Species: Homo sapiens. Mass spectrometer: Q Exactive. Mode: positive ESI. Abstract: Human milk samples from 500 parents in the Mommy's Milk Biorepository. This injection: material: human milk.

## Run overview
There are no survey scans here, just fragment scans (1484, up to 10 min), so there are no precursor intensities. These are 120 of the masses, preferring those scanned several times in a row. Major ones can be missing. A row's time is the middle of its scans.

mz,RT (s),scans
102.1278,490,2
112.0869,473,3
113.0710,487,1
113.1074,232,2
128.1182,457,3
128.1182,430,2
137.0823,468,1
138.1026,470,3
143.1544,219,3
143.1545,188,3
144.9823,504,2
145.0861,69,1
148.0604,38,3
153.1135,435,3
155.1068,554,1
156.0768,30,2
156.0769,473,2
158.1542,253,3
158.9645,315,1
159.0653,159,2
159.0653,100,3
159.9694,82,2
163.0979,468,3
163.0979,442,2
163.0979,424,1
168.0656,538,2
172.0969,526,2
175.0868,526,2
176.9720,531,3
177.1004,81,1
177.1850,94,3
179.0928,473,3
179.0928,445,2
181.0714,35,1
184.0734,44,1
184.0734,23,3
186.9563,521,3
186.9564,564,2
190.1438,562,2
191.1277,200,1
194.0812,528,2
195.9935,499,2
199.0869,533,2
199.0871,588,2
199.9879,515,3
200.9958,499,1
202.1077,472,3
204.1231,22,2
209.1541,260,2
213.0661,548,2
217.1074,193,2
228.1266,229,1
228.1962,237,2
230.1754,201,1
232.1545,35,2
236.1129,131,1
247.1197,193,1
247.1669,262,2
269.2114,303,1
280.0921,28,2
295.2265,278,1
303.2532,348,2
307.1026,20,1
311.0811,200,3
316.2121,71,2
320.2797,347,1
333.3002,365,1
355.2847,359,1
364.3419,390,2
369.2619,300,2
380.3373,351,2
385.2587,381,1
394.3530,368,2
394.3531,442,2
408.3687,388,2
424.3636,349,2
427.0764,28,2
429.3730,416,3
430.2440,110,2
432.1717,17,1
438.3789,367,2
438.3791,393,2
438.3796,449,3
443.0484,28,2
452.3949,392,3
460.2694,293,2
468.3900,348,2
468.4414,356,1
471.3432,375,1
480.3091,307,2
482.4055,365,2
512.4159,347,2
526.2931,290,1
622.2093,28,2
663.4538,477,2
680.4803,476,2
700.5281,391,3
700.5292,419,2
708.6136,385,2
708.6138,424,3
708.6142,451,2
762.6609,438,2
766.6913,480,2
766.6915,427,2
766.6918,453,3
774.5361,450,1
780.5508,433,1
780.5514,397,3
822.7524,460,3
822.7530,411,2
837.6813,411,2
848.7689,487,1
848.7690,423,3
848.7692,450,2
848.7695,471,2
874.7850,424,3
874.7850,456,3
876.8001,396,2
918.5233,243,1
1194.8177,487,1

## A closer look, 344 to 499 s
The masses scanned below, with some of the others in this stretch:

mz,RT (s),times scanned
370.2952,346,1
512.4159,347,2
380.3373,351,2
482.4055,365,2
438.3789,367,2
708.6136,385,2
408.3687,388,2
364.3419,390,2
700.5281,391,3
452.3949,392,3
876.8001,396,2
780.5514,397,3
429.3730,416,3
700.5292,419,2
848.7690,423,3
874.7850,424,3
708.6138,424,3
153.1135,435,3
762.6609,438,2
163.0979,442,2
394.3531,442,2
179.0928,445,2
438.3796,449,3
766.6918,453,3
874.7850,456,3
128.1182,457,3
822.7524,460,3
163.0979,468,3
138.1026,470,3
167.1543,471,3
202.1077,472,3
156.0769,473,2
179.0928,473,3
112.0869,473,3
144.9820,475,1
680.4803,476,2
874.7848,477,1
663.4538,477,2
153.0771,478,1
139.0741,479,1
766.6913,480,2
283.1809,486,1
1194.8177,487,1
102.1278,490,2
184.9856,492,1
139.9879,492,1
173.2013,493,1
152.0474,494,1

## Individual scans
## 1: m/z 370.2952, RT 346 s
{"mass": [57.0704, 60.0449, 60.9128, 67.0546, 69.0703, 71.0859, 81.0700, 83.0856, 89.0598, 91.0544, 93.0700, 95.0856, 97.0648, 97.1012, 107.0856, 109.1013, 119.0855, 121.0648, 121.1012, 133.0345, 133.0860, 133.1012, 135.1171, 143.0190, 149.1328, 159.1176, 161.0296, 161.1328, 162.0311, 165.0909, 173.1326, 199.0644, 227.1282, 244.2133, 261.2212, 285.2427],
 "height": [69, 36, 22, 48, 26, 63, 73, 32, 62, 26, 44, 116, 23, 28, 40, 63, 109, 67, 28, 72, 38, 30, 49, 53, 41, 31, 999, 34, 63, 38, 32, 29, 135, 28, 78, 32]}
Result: Likely formula C21H36O4 ([M+NH4]+, ion C21H40NO4+). Some main peaks are unassigned, so the spectrum may be mixed.

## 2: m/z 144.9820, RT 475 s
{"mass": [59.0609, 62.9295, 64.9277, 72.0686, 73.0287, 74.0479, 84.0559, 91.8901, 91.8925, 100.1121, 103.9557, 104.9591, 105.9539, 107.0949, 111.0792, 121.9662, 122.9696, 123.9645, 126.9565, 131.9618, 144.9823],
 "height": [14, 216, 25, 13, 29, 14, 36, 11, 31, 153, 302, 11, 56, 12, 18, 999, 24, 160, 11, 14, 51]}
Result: Likely inorganic or metal-containing ion.

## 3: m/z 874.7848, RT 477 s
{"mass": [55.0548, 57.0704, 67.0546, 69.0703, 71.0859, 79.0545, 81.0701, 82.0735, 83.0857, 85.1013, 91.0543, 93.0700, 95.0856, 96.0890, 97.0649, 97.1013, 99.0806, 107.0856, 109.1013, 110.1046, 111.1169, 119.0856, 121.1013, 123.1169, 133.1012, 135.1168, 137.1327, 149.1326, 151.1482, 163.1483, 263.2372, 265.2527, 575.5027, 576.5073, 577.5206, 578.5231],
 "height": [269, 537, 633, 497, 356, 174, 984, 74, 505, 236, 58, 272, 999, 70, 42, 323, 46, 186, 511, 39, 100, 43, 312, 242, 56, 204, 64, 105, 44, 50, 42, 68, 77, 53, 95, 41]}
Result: Tentative composition C55H104NO6+.
Assigned peaks:
- 55.0548: C4H7+
- 57.0704: C4H9+
- 67.0546: C5H7+
- 69.0703: C5H9+
- 71.0859: C5H11+
- 79.0545: C6H7+
- 81.0701: C6H9+
- 83.0857: C6H11+
- 85.1013: C6H13+
- 91.0543: C7H7+
- 93.0700: C7H9+
- 95.0856: C7H11+
- 97.0649: C6H9O+
- 97.1013: C7H13+
- 99.0806: C6H11O+
- 107.0856: C8H11+
- 109.1013: C8H13+
- 111.1169: C8H15+
- 119.0856: C9H11+
- 121.1013: C9H13+
- 123.1169: C9H15+
- 133.1012: C10H13+
- 135.1168: C10H15+
- 137.1327: C10H17+
- 149.1326: C11H17+
- 151.1482: C11H19+
- 163.1483: C12H19+
- 263.2372: C18H31O+
- 265.2527: C18H33O+
- 575.5027: C37H67O4+
- 577.5206: C37H69O4+

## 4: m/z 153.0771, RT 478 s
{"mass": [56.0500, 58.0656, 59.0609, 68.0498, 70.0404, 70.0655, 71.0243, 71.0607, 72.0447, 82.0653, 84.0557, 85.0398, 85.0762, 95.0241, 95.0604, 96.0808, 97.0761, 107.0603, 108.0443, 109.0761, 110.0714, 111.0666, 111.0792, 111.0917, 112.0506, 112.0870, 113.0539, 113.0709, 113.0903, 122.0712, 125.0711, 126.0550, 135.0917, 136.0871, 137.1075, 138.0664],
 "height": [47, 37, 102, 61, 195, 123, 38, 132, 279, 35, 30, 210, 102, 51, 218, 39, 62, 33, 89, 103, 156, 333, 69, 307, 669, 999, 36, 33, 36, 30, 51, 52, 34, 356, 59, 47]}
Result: Tentative composition C6H9N4O+.
Assigned peaks:
- 56.0500: C3H6N+ (C3H3N3O lost)
- 59.0609: C2H7N2+ (C4H2N2O lost)
- 68.0498: C4H6N+ (C2H3N3O lost)
- 70.0655: C4H8N+ (C2HN3O lost)
- 71.0607: C3H7N2+ (C3H2N2O lost)
- 72.0447: C3H6NO+ (C3H3N3 lost)
- 85.0398: C3H5N2O+ (C3H4N2 lost)
- 85.0762: C4H9N2+ (C2N2O lost)
- 95.0241: C4H3N2O+ (C2H6N2 lost)
- 95.0604: C5H7N2+ (CH2N2O lost)
- 97.0761: C5H9N2+ (CN2O lost)
- 110.0714: C5H8N3+ (HNCO lost)
- 111.0666: C4H7N4+ (C2H2O lost)
- 112.0506: C4H6N3O+ (C2H3N lost)

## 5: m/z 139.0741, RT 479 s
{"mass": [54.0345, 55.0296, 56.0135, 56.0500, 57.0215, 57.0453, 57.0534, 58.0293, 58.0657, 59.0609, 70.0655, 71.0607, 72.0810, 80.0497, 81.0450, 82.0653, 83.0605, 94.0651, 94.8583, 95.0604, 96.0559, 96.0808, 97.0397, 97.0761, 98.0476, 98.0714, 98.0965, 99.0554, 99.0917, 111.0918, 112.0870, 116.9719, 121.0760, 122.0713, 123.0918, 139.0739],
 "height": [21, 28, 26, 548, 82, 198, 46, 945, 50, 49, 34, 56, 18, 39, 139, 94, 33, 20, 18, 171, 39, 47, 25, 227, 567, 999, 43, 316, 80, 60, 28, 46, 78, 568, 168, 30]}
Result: Low-mass fragments fit 122.0713 C6H8N3+, 99.0554 C4H7N2O+, 98.0714 C4H8N3+, 97.0761 C5H9N2+, 95.0604 C5H7N2+, 82.0653 C5H8N+, 81.0450 C4H5N2+, 71.0607 C3H7N2+.

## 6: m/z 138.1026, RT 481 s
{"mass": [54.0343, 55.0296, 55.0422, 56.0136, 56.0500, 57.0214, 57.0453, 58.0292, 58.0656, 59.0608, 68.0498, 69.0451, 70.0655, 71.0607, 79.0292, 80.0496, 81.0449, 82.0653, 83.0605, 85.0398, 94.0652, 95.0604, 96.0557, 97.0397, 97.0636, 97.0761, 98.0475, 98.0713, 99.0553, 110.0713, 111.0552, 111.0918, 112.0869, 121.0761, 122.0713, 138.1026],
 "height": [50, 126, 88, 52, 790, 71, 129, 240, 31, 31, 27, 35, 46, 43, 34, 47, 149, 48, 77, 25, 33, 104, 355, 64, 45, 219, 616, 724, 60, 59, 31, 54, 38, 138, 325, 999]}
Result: Likely formula C7H11N3 ([M+H]+, ion C7H12N3+).
Assigned peaks:
- 54.0343: C3H4N+ (C4H8N2 lost)
- 55.0296: C2H3N2+ (C5H9N lost)
- 56.0500: C3H6N+ (C4H6N2 lost)
- 57.0453: C2H5N2+ (C5H7N lost)
- 69.0451: C3H5N2+ (C4H7N lost)
- 70.0655: C4H8N+ (C3H4N2 lost)
- 71.0607: C3H7N2+ (C4H5N lost)
- 79.0292: C4H3N2+ (C3H9N lost)
- 80.0496: C5H6N+ (C2H6N2 lost)
- 81.0449: C4H5N2+ (C3H7N lost)
- 82.0653: C5H8N+ (C2H4N2 lost)
- 83.0605: C4H7N2+ (C3H5N lost)
- 94.0652: C6H8N+ (CH4N2 lost)
- 95.0604: C5H7N2+ (C2H5N lost)
- 96.0557: C4H6N3+ (C3H6 lost)
- 97.0761: C5H9N2+ (C2H3N lost)
- 98.0713: C4H8N3+ (C3H4 lost)
- 110.0713: C5H8N3+ (C2H4 lost)
- 111.0918: C6H11N2+ (HCN lost)
- 112.0869: C5H10N3+ (C2H2 lost)
- 121.0761: C7H9N2+ (NH3 lost)
- 122.0713: C6H8N3+ (CH4 lost)
- 138.1026: precursor

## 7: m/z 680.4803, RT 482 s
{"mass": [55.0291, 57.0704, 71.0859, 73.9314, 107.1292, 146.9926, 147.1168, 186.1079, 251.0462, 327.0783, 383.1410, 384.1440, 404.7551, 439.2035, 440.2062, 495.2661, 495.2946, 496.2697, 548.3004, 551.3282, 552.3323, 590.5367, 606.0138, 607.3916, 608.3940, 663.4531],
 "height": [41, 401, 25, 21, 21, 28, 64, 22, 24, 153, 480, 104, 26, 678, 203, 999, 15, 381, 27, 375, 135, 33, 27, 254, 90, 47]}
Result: Likely Tris(2,4-di-tert-butylphenyl)phosphate, CC(C)(C)c1ccc(OP(=O)(Oc2ccc(C(C)(C)C)cc2C(C)(C)C)Oc2ccc(C(C)(C)C)cc2C(C)(C)C)c(C(C)(C)C)c1 (C42H63O4P, [M+NH4]+). Class: Organic phosphoric acids and derivatives.
Assigned peaks:
- 57.0704: C4H9+ (*C(C)(C)C)
- 147.1168: C11H15+
- 327.0783: C18H16O4P+
- 383.1410: C22H24O4P+
- 439.2035: C26H32O4P+
- 495.2661: C30H40O4P+ (C12H27N lost)
- 551.3282: C34H48O4P+ (C8H19N lost)
- 607.3916: C38H56O4P+ (C4H11N lost)
- 663.4531: C42H64O4P+ (NH3 lost)
Ranked candidates for C42H63O4P [M+NH4]+:
- Tris(2,4-di-tert-butylphenyl)phosphate, CC(C)(C)c1ccc(OP(=O)(Oc2ccc(C(C)(C)C)cc2C(C)(C)C)Oc2ccc(C(C)(C)C)cc2C(C)(C)C)c(C(C)(C)C)c1, p=0.74
- something else, p=0.26

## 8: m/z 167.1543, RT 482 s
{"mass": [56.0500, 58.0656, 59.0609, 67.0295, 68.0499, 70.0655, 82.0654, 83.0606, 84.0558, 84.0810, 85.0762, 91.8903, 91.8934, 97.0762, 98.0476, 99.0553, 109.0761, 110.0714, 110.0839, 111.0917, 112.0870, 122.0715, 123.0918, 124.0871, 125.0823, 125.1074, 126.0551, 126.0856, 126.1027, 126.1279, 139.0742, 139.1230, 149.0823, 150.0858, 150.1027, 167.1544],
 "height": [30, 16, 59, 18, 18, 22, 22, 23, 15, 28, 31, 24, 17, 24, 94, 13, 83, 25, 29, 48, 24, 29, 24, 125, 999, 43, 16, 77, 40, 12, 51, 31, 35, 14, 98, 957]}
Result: Tentative composition C10H19N2+. This ion alone may not settle the call. Some main peaks are unassigned, so the spectrum may be mixed.

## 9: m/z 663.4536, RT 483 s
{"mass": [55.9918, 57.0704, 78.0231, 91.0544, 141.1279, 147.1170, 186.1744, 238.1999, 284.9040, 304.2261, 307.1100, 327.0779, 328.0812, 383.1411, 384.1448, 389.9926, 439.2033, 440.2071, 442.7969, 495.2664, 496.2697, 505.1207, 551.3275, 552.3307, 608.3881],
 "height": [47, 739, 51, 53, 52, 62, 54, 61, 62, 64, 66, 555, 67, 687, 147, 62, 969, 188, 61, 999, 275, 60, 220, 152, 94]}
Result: Appears at about the same time as scan 7, and together they fit one molecule, C42H63O4P, as [M+NH4]+ there and [M+H]+ here. Going by this scan only: Low-mass fragments fit 147.1170 C11H15+, 141.1279 C9H17O+, 91.0544 C7H7+.

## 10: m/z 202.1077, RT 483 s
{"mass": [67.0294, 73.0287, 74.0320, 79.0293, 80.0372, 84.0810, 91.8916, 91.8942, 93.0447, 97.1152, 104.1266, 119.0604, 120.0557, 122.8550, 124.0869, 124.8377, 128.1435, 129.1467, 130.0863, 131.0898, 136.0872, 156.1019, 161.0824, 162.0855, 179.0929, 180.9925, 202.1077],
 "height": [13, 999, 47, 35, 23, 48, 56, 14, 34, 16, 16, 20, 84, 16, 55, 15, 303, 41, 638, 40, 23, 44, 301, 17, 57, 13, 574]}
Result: Composition C9H16NO4+; not identified further. A better scan would help confirm this.
Assigned peaks:
- 73.0287: C3H5O2+ (C6H11NO2 lost)
- 84.0810: C5H10N+ (C4H6O4 lost)
- 130.0863: C6H12NO2+ (C3H4O2 lost)
- 156.1019: C8H14NO2+ (CH2O2 lost)
- 202.1077: precursor

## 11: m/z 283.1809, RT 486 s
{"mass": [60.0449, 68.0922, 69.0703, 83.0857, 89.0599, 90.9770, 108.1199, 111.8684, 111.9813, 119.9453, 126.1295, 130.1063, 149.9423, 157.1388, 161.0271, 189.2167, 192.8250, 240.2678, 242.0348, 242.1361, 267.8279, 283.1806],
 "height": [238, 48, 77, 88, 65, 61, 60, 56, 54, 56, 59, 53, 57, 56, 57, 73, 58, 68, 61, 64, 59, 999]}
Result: Low-mass fragments fit 83.0857 C6H11+, 69.0703 C5H9+, 60.0449 C2H6NO+. Ranked ion formulas (unconfirmed): C18H23N2O+, score 0.11.

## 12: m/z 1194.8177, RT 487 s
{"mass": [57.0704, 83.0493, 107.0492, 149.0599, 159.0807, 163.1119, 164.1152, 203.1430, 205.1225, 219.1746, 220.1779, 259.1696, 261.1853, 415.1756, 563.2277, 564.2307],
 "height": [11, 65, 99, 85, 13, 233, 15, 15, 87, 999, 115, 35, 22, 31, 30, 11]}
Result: [M+NH4]+ of C73H108O12; a weak lead is Antioxidant 1010, CC(C)(C)c1cc(CCC(=O)OCC(COC(=O)CCc2cc(C(C)(C)C)c(O)c(C(C)(C)C)c2)(COC(=O)CCc2cc(C(C)(C)C)c(O)c(C(C)(C)C)c2)COC(=O)CCc2cc(C(C)(C)C)c(O)c(C(C)(C)C)c2)cc(C(C)(C)C)c1O or something close to it.
Assigned peaks:
- 83.0493: C5H7O+
- 107.0492: C7H7O+
- 149.0599: C9H9O2+
- 163.1119: C11H15O+
- 205.1225: C13H17O2+
- 219.1746: C15H23O+
Ranked candidates for C73H108O12 [M+NH4]+:
- Antioxidant 1010, CC(C)(C)c1cc(CCC(=O)OCC(COC(=O)CCc2cc(C(C)(C)C)c(O)c(C(C)(C)C)c2)(COC(=O)CCc2cc(C(C)(C)C)c(O)c(C(C)(C)C)c2)COC(=O)CCc2cc(C(C)(C)C)c(O)c(C(C)(C)C)c2)cc(C(C)(C)C)c1O, p=0.46
- something else, p=0.54

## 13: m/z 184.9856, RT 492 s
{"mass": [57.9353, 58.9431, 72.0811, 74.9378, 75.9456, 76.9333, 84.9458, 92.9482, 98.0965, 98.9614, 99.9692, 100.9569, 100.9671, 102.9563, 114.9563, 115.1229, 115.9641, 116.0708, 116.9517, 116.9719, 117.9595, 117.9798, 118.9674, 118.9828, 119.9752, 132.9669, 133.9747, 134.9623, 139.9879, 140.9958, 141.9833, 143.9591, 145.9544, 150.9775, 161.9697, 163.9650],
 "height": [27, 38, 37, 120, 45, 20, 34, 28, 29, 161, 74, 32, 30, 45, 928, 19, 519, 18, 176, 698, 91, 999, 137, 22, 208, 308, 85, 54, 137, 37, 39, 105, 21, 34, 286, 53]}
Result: Likely inorganic or metal-containing ion.

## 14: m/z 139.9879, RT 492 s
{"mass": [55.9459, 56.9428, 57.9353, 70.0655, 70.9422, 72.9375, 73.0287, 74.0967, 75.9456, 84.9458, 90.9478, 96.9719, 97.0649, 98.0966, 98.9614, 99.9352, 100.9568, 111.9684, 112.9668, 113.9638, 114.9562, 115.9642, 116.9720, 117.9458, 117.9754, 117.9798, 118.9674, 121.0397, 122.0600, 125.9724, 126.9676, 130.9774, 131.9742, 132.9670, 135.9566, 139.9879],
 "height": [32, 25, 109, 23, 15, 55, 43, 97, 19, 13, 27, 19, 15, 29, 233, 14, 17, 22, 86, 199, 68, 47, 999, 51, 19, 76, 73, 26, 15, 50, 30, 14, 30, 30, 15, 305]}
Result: Likely inorganic or metal-containing ion.

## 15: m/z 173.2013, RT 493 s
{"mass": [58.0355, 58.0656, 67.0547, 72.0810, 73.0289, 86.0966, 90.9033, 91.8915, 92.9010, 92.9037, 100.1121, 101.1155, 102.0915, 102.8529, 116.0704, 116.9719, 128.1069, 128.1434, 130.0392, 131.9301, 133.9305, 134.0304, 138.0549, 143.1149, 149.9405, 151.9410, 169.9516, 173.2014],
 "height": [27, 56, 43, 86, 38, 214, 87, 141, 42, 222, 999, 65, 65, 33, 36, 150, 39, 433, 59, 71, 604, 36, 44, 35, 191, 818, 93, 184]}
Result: Likely formula C10H24N2 ([M+H]+, ion C10H25N2+). Some main peaks are unassigned, so the spectrum may be mixed.

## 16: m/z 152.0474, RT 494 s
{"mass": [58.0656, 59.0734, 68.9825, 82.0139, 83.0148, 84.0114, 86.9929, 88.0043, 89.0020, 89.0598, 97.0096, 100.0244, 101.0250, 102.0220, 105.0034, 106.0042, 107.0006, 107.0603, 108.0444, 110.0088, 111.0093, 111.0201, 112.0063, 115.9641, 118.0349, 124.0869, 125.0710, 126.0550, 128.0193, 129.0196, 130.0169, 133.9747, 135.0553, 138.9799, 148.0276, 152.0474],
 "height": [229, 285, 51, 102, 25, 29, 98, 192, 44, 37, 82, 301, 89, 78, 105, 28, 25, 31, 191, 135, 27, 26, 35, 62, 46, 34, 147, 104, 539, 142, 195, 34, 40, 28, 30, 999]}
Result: Low-mass fragments fit 108.0444 C6H6NO+, 89.0598 C4H9O2+, 58.0656 C3H8N+.

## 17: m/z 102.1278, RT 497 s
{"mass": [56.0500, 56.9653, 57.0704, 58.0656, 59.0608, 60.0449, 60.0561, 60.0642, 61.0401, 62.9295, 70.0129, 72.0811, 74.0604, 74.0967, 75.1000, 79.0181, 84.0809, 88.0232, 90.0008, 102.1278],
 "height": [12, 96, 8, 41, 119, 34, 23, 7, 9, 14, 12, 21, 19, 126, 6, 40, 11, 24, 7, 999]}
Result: Likely formula C6H15N ([M+H]+, ion C6H16N+).

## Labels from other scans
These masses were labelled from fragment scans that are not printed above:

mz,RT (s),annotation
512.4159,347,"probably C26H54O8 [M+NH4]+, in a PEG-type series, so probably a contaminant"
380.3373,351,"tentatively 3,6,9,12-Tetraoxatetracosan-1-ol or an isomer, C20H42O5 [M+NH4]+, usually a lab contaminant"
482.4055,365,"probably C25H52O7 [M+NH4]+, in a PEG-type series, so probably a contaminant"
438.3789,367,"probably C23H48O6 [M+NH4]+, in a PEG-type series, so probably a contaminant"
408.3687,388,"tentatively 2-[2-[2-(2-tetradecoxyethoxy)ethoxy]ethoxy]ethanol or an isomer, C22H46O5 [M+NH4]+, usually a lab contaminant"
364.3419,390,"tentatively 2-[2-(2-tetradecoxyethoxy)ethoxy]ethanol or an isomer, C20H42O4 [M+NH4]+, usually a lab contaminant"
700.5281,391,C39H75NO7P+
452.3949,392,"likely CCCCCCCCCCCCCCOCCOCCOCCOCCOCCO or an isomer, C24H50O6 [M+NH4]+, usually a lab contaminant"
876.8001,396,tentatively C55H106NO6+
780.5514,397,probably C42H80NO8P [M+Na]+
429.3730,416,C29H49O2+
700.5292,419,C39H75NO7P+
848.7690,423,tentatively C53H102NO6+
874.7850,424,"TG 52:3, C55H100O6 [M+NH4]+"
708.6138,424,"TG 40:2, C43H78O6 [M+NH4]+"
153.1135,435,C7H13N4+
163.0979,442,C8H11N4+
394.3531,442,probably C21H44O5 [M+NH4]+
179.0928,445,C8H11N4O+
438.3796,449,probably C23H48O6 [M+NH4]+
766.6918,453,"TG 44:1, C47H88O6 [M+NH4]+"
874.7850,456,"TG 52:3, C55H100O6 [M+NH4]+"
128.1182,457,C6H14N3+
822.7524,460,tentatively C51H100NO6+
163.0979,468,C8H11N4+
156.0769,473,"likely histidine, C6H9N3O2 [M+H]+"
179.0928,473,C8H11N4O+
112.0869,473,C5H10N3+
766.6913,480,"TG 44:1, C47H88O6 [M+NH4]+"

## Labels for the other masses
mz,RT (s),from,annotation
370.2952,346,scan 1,probably C21H36O4 [M+NH4]+ (the spectrum may be mixed)
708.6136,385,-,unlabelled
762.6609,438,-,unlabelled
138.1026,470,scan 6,probably C7H11N3 [M+H]+
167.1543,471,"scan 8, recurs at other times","tentatively C10H19N2+ (the spectrum may be mixed) (perhaps background, or a peak's tail)"
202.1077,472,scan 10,probably C9H16NO4+
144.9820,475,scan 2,probably an inorganic or metal-containing ion
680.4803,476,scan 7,"likely Tris(2,4-di-tert-butylphenyl)phosphate, C42H63O4P [M+NH4]+, usually a lab contaminant"
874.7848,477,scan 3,tentatively C55H104NO6+
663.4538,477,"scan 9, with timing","probably [M+H]+ of the molecule that gives 680.4803 (likely Tris(2,4-di-tert-butylphenyl)phosphate), usually a lab contaminant"
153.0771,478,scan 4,tentatively C6H9N4O+
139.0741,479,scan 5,unlabelled
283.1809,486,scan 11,unlabelled
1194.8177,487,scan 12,"tentatively Antioxidant 1010 or an isomer, C73H108O12 [M+NH4]+, usually a lab contaminant"
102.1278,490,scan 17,probably C6H15N [M+H]+
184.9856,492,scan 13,probably an inorganic or metal-containing ion
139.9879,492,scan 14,probably an inorganic or metal-containing ion
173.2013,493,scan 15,probably C10H24N2 [M+H]+ (the spectrum may be mixed)
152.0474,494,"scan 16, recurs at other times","unlabelled (perhaps background, or a peak's tail)"

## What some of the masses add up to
- At 476 s, 2 masses probably come from one molecule, likely Tris(2,4-di-tert-butylphenyl)phosphate (C42H63O4P), usually a lab contaminant: 680.4803 [M+NH4]+ and 663.4538 [M+H]+.